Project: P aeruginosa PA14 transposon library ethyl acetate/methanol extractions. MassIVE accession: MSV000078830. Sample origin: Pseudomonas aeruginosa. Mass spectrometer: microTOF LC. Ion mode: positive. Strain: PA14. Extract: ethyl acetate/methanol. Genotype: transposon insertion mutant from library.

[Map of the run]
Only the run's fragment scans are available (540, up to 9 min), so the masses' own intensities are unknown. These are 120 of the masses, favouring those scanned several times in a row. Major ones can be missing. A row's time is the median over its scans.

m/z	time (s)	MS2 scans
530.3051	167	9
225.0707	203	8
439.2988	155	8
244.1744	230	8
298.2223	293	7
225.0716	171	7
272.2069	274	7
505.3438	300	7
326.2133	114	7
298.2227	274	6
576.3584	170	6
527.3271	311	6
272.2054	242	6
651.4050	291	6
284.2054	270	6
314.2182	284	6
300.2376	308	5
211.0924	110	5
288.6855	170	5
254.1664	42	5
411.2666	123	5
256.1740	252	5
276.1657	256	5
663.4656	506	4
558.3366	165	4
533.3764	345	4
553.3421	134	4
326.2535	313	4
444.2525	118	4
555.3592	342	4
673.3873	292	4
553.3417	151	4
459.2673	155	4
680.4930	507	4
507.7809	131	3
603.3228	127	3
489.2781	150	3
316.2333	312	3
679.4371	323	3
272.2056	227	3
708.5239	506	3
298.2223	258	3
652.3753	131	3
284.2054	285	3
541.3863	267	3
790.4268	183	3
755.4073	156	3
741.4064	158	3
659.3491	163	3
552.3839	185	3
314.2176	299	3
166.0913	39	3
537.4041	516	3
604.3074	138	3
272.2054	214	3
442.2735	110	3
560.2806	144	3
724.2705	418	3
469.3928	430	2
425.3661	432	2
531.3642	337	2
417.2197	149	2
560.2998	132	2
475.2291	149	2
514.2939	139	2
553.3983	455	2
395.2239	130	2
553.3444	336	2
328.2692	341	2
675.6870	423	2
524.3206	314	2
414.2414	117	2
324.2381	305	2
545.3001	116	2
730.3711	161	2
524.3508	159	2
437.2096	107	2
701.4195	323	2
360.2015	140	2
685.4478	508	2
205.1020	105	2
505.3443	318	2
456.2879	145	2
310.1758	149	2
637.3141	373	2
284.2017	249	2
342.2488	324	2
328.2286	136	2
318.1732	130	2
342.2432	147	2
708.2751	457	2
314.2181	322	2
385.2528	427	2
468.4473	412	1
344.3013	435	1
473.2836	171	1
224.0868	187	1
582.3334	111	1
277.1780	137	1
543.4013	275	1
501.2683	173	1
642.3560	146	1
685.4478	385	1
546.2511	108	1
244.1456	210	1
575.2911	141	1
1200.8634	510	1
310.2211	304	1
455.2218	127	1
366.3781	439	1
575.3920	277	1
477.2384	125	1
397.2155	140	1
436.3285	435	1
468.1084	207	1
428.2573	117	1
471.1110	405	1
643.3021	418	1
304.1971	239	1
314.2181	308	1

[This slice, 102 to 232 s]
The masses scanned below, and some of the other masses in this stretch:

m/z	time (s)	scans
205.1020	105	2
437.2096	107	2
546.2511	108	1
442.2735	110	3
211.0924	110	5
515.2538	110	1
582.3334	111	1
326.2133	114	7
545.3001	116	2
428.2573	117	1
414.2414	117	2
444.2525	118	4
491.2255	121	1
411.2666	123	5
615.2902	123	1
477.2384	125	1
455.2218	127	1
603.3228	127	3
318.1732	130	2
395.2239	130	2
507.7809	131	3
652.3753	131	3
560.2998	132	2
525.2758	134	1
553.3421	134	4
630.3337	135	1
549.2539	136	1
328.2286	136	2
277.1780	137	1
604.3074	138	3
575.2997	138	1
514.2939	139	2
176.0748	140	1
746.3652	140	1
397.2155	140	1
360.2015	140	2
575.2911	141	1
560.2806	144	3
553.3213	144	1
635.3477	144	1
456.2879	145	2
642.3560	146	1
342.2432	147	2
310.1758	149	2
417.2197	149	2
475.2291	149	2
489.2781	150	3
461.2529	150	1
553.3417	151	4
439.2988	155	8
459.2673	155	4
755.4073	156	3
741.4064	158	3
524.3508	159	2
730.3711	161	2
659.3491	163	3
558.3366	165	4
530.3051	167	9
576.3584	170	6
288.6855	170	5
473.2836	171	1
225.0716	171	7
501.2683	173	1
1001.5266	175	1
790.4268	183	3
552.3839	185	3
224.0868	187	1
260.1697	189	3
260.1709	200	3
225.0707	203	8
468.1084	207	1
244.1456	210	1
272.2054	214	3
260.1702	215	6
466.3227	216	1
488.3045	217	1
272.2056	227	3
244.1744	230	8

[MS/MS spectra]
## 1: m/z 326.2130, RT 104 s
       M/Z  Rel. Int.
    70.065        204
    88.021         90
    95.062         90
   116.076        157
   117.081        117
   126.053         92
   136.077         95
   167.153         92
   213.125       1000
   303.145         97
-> Ion formula probably C21H28NO2+. A better scan would help confirm this. Confidence 0.74.
Peak formulas, by exact mass:
70.065 = C4H8N+
126.053 = C6H8NO2+
136.077 = C8H10NO+
213.125 = C15H17O+

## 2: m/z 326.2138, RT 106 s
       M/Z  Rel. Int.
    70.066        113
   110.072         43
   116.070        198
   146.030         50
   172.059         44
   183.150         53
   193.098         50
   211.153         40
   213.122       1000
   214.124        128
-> Ion formula probably C21H28NO2+. A better scan would help confirm this. Much of the strong signal is not assigned to this ion.

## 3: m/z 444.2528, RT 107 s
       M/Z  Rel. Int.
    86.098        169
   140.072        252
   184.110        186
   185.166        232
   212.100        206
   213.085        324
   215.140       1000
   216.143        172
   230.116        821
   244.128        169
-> C19H34N5O7+; most likely C19H33N5O7 as [M+H]+. No structure assigned. Confidence 0.86.
Peak formulas, by exact mass:
86.098 = C5H12N+
140.072 = C7H10NO2+
184.110 = C13H14N+
185.166 = C10H21N2O+
215.140 = C10H19N2O3+
Possible structures for C19H33N5O7 [M+H]+ (probability):
CC(C)C(NC(=O)C1CCCN1C(=O)C(NC(=O)C(N)CCC(N)=O)C(C)O)C(=O)O (in silico) 14%
CC(C)C(NC(=O)C1CCCN1C(=O)C(CCC(N)=O)NC(=O)C(N)C(C)O)C(=O)O (in silico) 3%
something else 83%

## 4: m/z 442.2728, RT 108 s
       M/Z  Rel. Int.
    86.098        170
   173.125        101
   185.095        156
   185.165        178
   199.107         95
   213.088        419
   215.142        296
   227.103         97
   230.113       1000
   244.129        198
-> C20H36N5O6+; most likely C20H35N5O6 as [M+H]+. No structure assigned. Confidence 0.81.
Peak formulas, by exact mass:
86.098 = C5H12N+
185.095 = C13H13O+
185.165 = C10H21N2O+
199.107 = C9H15N2O3+
213.088 = C9H13N2O4+
215.142 = C15H19O+
227.103 = C10H15N2O4+
230.113 = C9H16N3O4+
244.129 = C10H18N3O4+

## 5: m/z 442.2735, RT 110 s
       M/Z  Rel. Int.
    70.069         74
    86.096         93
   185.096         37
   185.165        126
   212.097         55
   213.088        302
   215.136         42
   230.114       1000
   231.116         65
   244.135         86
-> C20H36N5O6+; most likely C20H35N5O6 as [M+H]+. No structure assigned. Confidence 0.82.
Peak formulas, by exact mass:
86.096 = C5H12N+
185.165 = C10H21N2O+
213.088 = C9H13N2O4+
230.114 = C9H16N3O4+
Possible structures for C20H35N5O6 [M+H]+ (probability):
CCC(C)C(N)C(=O)NC(C(=O)N1CCCC1C(=O)NC(CC(N)=O)C(=O)O)C(C)C (in silico) 6%
CC(C)CC(N)C(=O)NC(C(=O)N1CCCC1C(=O)NC(CC(N)=O)C(=O)O)C(C)C (in silico) 4%
something else 90%

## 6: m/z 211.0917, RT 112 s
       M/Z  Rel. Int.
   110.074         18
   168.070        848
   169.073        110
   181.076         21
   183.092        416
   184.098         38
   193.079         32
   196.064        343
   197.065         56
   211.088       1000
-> Ion formula probably C10H15N2OS+. This ion alone may not settle the call.

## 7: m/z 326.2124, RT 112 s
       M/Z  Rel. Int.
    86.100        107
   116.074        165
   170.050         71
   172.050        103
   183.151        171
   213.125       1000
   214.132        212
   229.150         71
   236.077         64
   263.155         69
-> Ion formula probably C21H28NO2+. A better scan would help confirm this. Confidence 0.74.
Peak formulas, by exact mass:
213.125 = C15H17O+

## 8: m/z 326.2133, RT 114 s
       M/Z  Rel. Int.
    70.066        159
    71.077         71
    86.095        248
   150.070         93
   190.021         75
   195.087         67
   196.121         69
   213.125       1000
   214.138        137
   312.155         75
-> Ion formula probably C21H28NO2+. A better scan would help confirm this. Confidence 0.79.
Peak formulas, by exact mass:
70.066 = C4H8N+
86.095 = C5H12N+
213.125 = C15H17O+

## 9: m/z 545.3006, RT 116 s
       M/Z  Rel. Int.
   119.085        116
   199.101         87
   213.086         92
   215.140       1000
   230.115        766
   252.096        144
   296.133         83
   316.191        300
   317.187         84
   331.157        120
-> Ion formula probably C23H41N6O9+. A better scan would help confirm this. Confidence 0.69.
Peak formulas, by exact mass:
119.085 = C9H11+
215.140 = C10H19N2O3+
230.115 = C9H16N3O4+
316.191 = C19H26NO3+
317.187 = C18H25N2O3+
331.157 = C8H23N6O8+
Possible structures for C23H40N6O9 [M+H]+ (probability):
CC(C)C(NC(=O)C1CCCN1C(=O)C(NC(=O)C(CCC(N)=O)NC(=O)C(N)C(C)O)C(C)O)C(=O)O (in silico) 12%
something else 88%

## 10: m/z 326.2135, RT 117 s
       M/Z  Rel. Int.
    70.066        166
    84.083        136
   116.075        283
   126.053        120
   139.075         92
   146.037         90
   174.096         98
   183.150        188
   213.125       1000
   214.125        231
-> Ion formula probably C21H28NO2+. A better scan would help confirm this. Much of the strong signal is not assigned to this ion.

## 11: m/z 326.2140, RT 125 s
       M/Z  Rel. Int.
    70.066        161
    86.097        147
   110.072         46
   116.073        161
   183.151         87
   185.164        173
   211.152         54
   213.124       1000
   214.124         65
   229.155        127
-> Ion formula probably C21H28NO2+. A better scan would help confirm this. Much of the strong signal is not assigned to this ion.

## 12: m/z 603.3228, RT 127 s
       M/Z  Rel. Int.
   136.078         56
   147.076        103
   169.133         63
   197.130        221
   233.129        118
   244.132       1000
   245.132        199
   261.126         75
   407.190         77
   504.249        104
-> [M+H]+ of C29H42N6O8; probably CC(C)C(N)C(=O)N1CCCC1C(=O)NC(Cc1ccc(O)cc1)C(=O)N1CCCC1C(=O)NC(CCC(N)=O)C(=O)O or a near isomer. Confidence 0.76. Likely class: Polypeptides.
Peak formulas, by exact mass:
136.078 = C8H10NO+
147.076 = C5H11N2O3+
169.133 = C9H17N2O+
233.129 = C13H17N2O2+
245.132 = C19H17+
504.249 = C24H34N5O7+

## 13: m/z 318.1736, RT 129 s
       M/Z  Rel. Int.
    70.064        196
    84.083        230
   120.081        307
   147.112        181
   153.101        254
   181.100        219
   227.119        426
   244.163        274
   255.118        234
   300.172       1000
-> Ion formula probably C18H24NO4+. A better scan would help confirm this. Much of the strong signal is not assigned to this ion.

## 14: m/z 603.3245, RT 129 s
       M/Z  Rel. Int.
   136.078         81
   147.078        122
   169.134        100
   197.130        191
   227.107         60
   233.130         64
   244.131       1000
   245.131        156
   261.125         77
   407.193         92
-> [M+H]+ of C29H42N6O8; probably CC(C)C(N)C(=O)N1CCCC1C(=O)NC(Cc1ccc(O)cc1)C(=O)N1CCCC1C(=O)NC(CCC(N)=O)C(=O)O or a near isomer. Confidence 0.78. Likely class: Polypeptides.
Peak formulas, by exact mass:
169.134 = C9H17N2O+
197.130 = C10H17N2O2+

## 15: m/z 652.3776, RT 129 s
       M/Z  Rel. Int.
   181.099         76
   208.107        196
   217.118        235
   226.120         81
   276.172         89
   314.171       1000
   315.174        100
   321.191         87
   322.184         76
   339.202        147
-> C30H50N7O9+; most likely C30H49N7O9 as [M+H]+. No structure assigned. Confidence 0.89. Likely class: Polypeptides.
Peak formulas, by exact mass:
181.099 = C9H13N2O2+
208.107 = C10H14N3O2+
Possible structures for C30H49N7O9 [M+H]+ (probability):
CC(C)CC(NC(=O)C1CCCN1C(=O)C(N)CCC(N)=O)C(=O)N1CCCC1C(=O)N1CCCC1C(=O)NC(C(=O)O)C(C)O (in silico) 13%
something else 87%

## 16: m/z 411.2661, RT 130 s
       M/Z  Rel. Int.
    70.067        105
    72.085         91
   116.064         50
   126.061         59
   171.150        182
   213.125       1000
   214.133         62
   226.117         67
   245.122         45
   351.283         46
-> Ion formula probably C20H35N4O5+. A better scan would help confirm this. Confidence 0.79.
Peak formulas, by exact mass:
70.067 = C4H8N+
171.150 = C9H19N2O+
213.125 = C10H17N2O3+
214.133 = C13H16N3+
226.117 = C10H16N3O3+
245.122 = C9H17N4O4+
Possible structures for C20H34N4O5 [M+H]+ (probability):
CC(C)C(N)C(=O)NC(C(=O)N1CCCC1C(=O)N1CCCC1C(=O)O)C(C)C 36%
CC(C)C(N)C(=O)N1CCCC1C(=O)OC(=O)C1CCCN1C(=O)C(N)C(C)C 6%
something else 58%

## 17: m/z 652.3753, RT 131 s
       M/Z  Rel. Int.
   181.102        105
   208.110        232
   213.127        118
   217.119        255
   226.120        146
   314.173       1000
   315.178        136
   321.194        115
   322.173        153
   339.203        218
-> C30H50N7O9+; most likely C30H49N7O9 as [M+H]+. No structure assigned. Confidence 0.83. Likely class: Polypeptides. A better scan would help confirm this.
Peak formulas, by exact mass:
181.102 = C14H13+
213.127 = C15H17O+
Possible structures for C30H49N7O9 [M+H]+ (probability):
CC(C)CC(NC(=O)C1CCCN1C(=O)C(N)CCC(N)=O)C(=O)N1CCCC1C(=O)N1CCCC1C(=O)NC(C(=O)O)C(C)O (in silico) 11%
something else 89%

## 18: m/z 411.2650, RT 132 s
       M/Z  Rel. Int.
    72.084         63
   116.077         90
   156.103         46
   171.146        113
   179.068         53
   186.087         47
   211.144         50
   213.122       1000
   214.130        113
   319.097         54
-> [M+H]+ of C20H34N4O5; a weak lead is CC(C)C(N)C(=O)NC(C(=O)N1CCCC1C(=O)N1CCCC1C(=O)O)C(C)C or something close to it. A better scan would help confirm this. Confidence 0.54.
Peak formulas, by exact mass:
156.103 = C8H14NO2+
179.068 = C5H11N2O5+
186.087 = C7H12N3O3+
211.144 = C11H19N2O2+
213.122 = C10H17N2O3+

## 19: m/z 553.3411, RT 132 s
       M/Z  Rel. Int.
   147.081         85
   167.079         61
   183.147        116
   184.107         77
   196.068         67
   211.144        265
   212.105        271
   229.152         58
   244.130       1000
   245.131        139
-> C26H45N6O7+; most likely C26H44N6O7 as [M+H]+. No structure assigned. A better scan would help confirm this. Confidence 0.76.
Peak formulas, by exact mass:
147.081 = C10H11O+
184.107 = C8H14N3O2+
211.144 = C11H19N2O2+
244.130 = C10H18N3O4+

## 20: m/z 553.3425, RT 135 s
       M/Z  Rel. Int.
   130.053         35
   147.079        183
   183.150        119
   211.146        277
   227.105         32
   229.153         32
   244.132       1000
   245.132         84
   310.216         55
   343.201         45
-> [M+H]+ of C26H44N6O7; a weak lead is CC(C)CC(N)C(=O)N1CCCC1C(=O)NC(C(=O)N1CCCC1C(=O)NC(CCC(N)=O)C(=O)O)C(C)C or something close to it. Confidence 0.54.
Peak formulas, by exact mass:
183.150 = C10H19N2O+

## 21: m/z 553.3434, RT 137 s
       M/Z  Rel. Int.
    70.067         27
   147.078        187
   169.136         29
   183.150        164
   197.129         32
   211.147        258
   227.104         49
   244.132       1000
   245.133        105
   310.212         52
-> [M+H]+ of C26H44N6O7; a weak lead is CC(C)CC(N)C(=O)N1CCCC1C(=O)NC(C(=O)N1CCCC1C(=O)NC(CCC(N)=O)C(=O)O)C(C)C or something close to it. Confidence 0.54.
Peak formulas, by exact mass:
183.150 = C10H19N2O+
211.147 = C16H19+

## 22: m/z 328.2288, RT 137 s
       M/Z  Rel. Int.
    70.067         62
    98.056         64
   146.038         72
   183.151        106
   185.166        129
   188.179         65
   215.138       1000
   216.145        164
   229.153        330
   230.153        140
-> Ion formula probably C21H30NO2+. The call may need more than this one scan. Much of the strong signal is not assigned to this ion.

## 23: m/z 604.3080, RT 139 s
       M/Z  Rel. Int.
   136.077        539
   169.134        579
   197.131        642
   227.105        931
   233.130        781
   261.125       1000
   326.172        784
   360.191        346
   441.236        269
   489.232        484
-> [M+H]+ of C29H41N5O9; probably beta-casochemotide-1, CC(C)C(NC(=O)C1CCCN1C(=O)C(N)Cc1ccc(O)cc1)C(=O)NC(CCC(=O)O)C(=O)N1CCCC1C(=O)O or a near isomer. Confidence 0.74. Likely class: Polypeptides.
Peak formulas, by exact mass:
136.077 = C8H10NO+
169.134 = C9H17N2O+
197.131 = C15H17+
489.232 = C24H33N4O7+

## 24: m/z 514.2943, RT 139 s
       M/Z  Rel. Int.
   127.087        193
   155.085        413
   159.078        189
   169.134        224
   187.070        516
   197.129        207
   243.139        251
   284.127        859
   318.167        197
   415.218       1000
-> C23H40N5O8+; most likely C23H39N5O8 as [M+H]+. No structure assigned. A better scan would help confirm this. Confidence 0.76.
Peak formulas, by exact mass:
127.087 = C6H11N2O+
155.085 = C12H11+
169.134 = C9H17N2O+
197.129 = C10H17N2O2+
243.139 = C16H19O2+
284.127 = C12H18N3O5+
415.218 = C18H31N4O7+

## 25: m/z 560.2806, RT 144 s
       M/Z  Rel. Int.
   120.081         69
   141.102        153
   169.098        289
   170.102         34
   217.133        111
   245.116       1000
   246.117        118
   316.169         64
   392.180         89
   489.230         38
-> [M+H]+ of C27H37N5O8; probably CC(N)C(=O)N1CCCC1C(=O)NC(Cc1ccccc1)C(=O)N1CCCC1C(=O)NC(CCC(=O)O)C(=O)O or a near isomer. Confidence 0.77. Likely class: Polypeptides.
Peak formulas, by exact mass:
120.081 = C8H10N+
141.102 = C7H13N2O+
169.098 = C8H13N2O2+
217.133 = C13H17N2O+

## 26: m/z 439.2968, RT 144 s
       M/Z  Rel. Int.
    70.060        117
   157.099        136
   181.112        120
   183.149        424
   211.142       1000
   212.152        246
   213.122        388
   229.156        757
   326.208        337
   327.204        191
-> C22H39N4O5+; most likely C22H38N4O5 as [M+H]+. No structure assigned. A better scan would help confirm this. Confidence 0.74.
Peak formulas, by exact mass:
157.099 = C12H13+
183.149 = C10H19N2O+
213.122 = C10H17N2O3+
229.156 = C11H21N2O3+

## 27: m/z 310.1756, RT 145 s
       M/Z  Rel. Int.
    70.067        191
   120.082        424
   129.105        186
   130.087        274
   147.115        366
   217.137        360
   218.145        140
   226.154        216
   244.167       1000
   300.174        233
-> Ion formula probably C15H24N3O4+. The call may need more than this one scan. Confidence 0.70.
Peak formulas, by exact mass:
120.082 = C8H10N+
130.087 = C6H12NO2+
147.115 = C11H15+
226.154 = C11H20N3O2+
244.167 = C11H22N3O3+
Possible structures for C15H23N3O4 [M+H]+ (probability):
Pro-Pro-Pro, O=C(O)C1CCCN1C(=O)C1CCCN1C(=O)C1CCCN1 41%
something else 59%

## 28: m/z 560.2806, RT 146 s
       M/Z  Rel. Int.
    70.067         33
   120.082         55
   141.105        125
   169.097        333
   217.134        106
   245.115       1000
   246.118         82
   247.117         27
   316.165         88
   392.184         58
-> [M+H]+ of C27H37N5O8; probably CC(N)C(=O)N1CCCC1C(=O)NC(Cc1ccccc1)C(=O)N1CCCC1C(=O)NC(CCC(=O)O)C(=O)O or a near isomer. Confidence 0.76. Likely class: Polypeptides.
Peak formulas, by exact mass:
120.082 = C8H10N+
169.097 = C8H13N2O2+
217.134 = C13H17N2O+

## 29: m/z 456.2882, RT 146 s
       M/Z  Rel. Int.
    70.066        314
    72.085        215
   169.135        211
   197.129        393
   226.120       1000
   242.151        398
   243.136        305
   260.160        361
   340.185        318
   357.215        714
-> C21H38N5O6+; most likely C21H37N5O6 as [M+H]+. No structure assigned. A better scan would help confirm this. Confidence 0.82.
Peak formulas, by exact mass:
70.066 = C4H8N+
169.135 = C9H17N2O+
197.129 = C10H17N2O2+
260.160 = C11H22N3O4+
340.185 = C16H26N3O5+
357.215 = C16H29N4O5+
Possible structures for C21H37N5O6 [M+H]+ (probability):
CC(C)CC(NC(=O)C(CCC(N)=O)NC(=O)C1CCCN1C(=O)C(N)C(C)C)C(=O)O (in silico) 12%
CCC(C)C(NC(=O)C(CCC(N)=O)NC(=O)C1CCCN1C(=O)C(N)C(C)C)C(=O)O (in silico) 4%
something else 84%

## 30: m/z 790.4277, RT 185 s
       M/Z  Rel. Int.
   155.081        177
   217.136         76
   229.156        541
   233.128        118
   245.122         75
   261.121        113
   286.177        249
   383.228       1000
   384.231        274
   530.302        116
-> [M+H]+ of C41H55N7O9; a weak lead is CCC(C)C(NC(=O)C1CCCN1C(=O)CNC(=O)C1CCCN1C(=O)C(Cc1ccccc1)NC(=O)C1CCCN1C(=O)C(N)Cc1ccc(O)cc1)C(=O)O or something close to it. Confidence 0.66.
Peak formulas, by exact mass:
155.081 = C7H11N2O2+
233.128 = C13H17N2O2+

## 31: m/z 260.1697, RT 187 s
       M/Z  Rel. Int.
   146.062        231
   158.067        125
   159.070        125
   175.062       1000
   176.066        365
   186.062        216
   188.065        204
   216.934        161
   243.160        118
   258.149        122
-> Probably not a sample metabolite as such: calcium adduct ion, CaC15H26N+. A better scan would help confirm this. Confidence 0.70.

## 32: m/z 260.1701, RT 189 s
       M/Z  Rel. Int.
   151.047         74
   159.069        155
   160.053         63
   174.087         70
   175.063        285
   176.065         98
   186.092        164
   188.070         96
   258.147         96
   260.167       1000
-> Probably not a sample metabolite as such: calcium adduct ion, CaC15H26N+. A better scan would help confirm this. Confidence 0.69.

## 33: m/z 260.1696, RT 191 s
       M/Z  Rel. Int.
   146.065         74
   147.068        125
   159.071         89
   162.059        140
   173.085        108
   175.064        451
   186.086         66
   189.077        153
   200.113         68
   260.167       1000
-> Probably not a sample metabolite as such: calcium adduct ion, CaC15H26N+. A better scan would help confirm this. Confidence 0.72.

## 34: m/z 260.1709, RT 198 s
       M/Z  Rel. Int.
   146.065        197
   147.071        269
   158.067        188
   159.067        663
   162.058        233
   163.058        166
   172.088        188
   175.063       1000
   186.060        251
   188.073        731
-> Probably not a sample metabolite as such: calcium adduct ion, CaC15H26N+. A better scan would help confirm this. Confidence 0.67.

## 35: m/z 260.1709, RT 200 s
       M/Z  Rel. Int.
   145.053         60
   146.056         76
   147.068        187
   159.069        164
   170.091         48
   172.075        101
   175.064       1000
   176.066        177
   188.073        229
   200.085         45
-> Probably not a sample metabolite as such: calcium adduct ion, CaC15H26N+. A better scan would help confirm this. Confidence 0.70.

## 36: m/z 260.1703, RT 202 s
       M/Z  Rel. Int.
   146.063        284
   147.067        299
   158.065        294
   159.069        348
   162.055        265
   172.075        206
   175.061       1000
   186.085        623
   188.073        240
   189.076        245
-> Probably not a sample metabolite as such: calcium adduct ion, CaC15H26N+. A better scan would help confirm this. Confidence 0.68.

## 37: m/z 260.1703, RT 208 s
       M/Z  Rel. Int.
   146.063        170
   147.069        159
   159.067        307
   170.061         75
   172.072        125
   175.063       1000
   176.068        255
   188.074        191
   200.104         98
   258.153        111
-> Probably not a sample metabolite as such: calcium adduct ion, CaC15H26N+. Confidence 0.68.

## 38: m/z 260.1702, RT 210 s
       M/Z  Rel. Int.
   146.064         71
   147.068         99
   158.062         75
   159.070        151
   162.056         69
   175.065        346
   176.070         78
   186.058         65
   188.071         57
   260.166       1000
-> Probably not a sample metabolite as such: calcium adduct ion, CaC15H26N+. A better scan would help confirm this. Confidence 0.71.

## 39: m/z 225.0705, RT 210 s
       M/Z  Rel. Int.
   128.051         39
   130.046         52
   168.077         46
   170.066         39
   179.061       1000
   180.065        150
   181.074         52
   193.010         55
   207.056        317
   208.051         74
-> Ion formula probably C18H9+. May be an in-source fragment. Much of the strong signal is not assigned to this ion.

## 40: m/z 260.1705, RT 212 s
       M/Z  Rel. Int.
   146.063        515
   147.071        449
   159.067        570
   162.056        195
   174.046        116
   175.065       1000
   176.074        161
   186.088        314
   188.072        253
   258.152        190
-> Probably not a sample metabolite as such: calcium adduct ion, CaC15H26N+. A better scan would help confirm this. Confidence 0.66.

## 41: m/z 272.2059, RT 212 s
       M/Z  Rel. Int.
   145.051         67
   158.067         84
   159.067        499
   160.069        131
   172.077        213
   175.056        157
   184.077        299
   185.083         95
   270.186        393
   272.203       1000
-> Probably not a sample metabolite as such: calcium adduct ion, CaC14H32O2+. Confidence 0.51.

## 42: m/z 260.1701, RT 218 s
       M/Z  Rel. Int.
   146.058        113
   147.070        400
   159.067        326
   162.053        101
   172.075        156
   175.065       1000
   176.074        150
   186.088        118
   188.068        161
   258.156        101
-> Probably not a sample metabolite as such: calcium adduct ion, CaC15H26N+. A better scan would help confirm this. Confidence 0.72.

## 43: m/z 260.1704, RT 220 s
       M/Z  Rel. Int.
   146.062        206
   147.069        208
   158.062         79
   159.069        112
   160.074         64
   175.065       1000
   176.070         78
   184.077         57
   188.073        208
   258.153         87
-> Probably not a sample metabolite as such: calcium adduct ion, CaC15H26N+. A better scan would help confirm this. Confidence 0.71.

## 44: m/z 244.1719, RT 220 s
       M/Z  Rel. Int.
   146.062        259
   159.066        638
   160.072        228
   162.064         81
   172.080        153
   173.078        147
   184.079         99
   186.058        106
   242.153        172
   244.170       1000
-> C16H22NO+; most likely C16H21NO as [M+H]+. No structure assigned.

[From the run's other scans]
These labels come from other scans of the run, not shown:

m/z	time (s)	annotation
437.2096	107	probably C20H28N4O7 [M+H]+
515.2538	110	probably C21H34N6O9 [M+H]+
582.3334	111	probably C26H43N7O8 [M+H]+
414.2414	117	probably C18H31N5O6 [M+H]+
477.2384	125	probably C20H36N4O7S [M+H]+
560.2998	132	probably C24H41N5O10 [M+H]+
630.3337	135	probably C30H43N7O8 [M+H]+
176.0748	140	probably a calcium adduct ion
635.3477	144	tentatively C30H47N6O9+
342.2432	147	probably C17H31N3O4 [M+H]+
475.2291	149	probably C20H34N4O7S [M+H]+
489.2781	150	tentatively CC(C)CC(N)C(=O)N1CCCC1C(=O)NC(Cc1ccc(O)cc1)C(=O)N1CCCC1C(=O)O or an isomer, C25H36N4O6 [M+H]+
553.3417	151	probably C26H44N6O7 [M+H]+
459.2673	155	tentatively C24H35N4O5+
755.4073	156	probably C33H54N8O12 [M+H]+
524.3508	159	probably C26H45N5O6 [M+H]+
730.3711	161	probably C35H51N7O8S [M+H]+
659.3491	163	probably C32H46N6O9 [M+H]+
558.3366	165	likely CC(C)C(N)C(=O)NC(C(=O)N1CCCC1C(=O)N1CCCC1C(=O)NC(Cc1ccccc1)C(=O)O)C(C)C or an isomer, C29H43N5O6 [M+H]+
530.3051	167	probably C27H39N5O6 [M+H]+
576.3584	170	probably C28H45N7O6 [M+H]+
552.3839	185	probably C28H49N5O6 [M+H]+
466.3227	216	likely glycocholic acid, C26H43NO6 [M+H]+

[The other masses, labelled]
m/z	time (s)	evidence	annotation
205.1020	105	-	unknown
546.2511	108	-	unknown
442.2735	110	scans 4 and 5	probably C20H35N5O6 [M+H]+
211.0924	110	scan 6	tentatively C10H15N2OS+
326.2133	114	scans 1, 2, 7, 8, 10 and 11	tentatively C21H28NO2+
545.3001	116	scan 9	tentatively C23H41N6O9+
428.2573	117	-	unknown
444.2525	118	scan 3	probably C19H33N5O7 [M+H]+
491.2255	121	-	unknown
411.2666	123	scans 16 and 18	tentatively CC(C)C(N)C(=O)NC(C(=O)N1CCCC1C(=O)N1CCCC1C(=O)O)C(C)C or an isomer, C20H34N4O5 [M+H]+
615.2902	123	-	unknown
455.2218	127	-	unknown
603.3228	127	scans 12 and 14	likely CC(C)C(N)C(=O)N1CCCC1C(=O)NC(Cc1ccc(O)cc1)C(=O)N1CCCC1C(=O)NC(CCC(N)=O)C(=O)O or an isomer, C29H42N6O8 [M+H]+
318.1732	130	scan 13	tentatively C18H24NO4+ (the spectrum may be mixed)
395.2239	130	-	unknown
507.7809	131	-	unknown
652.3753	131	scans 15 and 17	probably C30H49N7O9 [M+H]+
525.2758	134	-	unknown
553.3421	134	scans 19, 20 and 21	tentatively CC(C)CC(N)C(=O)N1CCCC1C(=O)NC(C(=O)N1CCCC1C(=O)NC(CCC(N)=O)C(=O)O)C(C)C or an isomer, C26H44N6O7 [M+H]+
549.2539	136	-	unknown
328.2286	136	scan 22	tentatively C21H30NO2+ (the spectrum may be mixed)
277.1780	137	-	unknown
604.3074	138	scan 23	likely beta-casochemotide-1 or an isomer, C29H41N5O9 [M+H]+
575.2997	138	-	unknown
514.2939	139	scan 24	probably C23H39N5O8 [M+H]+
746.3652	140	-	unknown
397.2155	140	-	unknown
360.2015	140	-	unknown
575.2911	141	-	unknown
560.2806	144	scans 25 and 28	likely CC(N)C(=O)N1CCCC1C(=O)NC(Cc1ccccc1)C(=O)N1CCCC1C(=O)NC(CCC(=O)O)C(=O)O or an isomer, C27H37N5O8 [M+H]+
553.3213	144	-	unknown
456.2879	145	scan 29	probably C21H37N5O6 [M+H]+
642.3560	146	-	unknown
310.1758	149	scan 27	tentatively C15H24N3O4+
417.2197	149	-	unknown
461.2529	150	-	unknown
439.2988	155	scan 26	probably C22H38N4O5 [M+H]+
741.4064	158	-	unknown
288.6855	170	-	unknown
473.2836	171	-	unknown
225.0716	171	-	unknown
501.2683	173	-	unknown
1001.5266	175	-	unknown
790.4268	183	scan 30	tentatively CCC(C)C(NC(=O)C1CCCN1C(=O)CNC(=O)C1CCCN1C(=O)C(Cc1ccccc1)NC(=O)C1CCCN1C(=O)C(N)Cc1ccc(O)cc1)C(=O)O or an isomer, C41H55N7O9 [M+H]+
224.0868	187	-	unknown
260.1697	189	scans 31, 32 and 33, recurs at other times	probably a calcium adduct ion (perhaps background, or a peak's tail)
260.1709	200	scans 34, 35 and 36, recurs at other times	probably a calcium adduct ion (perhaps background, or a peak's tail)
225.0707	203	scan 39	tentatively C18H9+ (the spectrum may be mixed)
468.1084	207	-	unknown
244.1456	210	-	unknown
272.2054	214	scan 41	probably a calcium adduct ion
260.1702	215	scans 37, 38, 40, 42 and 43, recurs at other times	probably a calcium adduct ion (perhaps background, or a peak's tail)
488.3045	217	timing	probably [M+Na]+ of the molecule that gives 466.3227 (likely glycocholic acid)
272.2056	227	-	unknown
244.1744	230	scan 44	probably C16H21NO [M+H]+

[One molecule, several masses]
- At 216 s, 2 masses probably come from one molecule, likely glycocholic acid (C26H43NO6): 466.3227 [M+H]+ and 488.3045 [M+Na]+.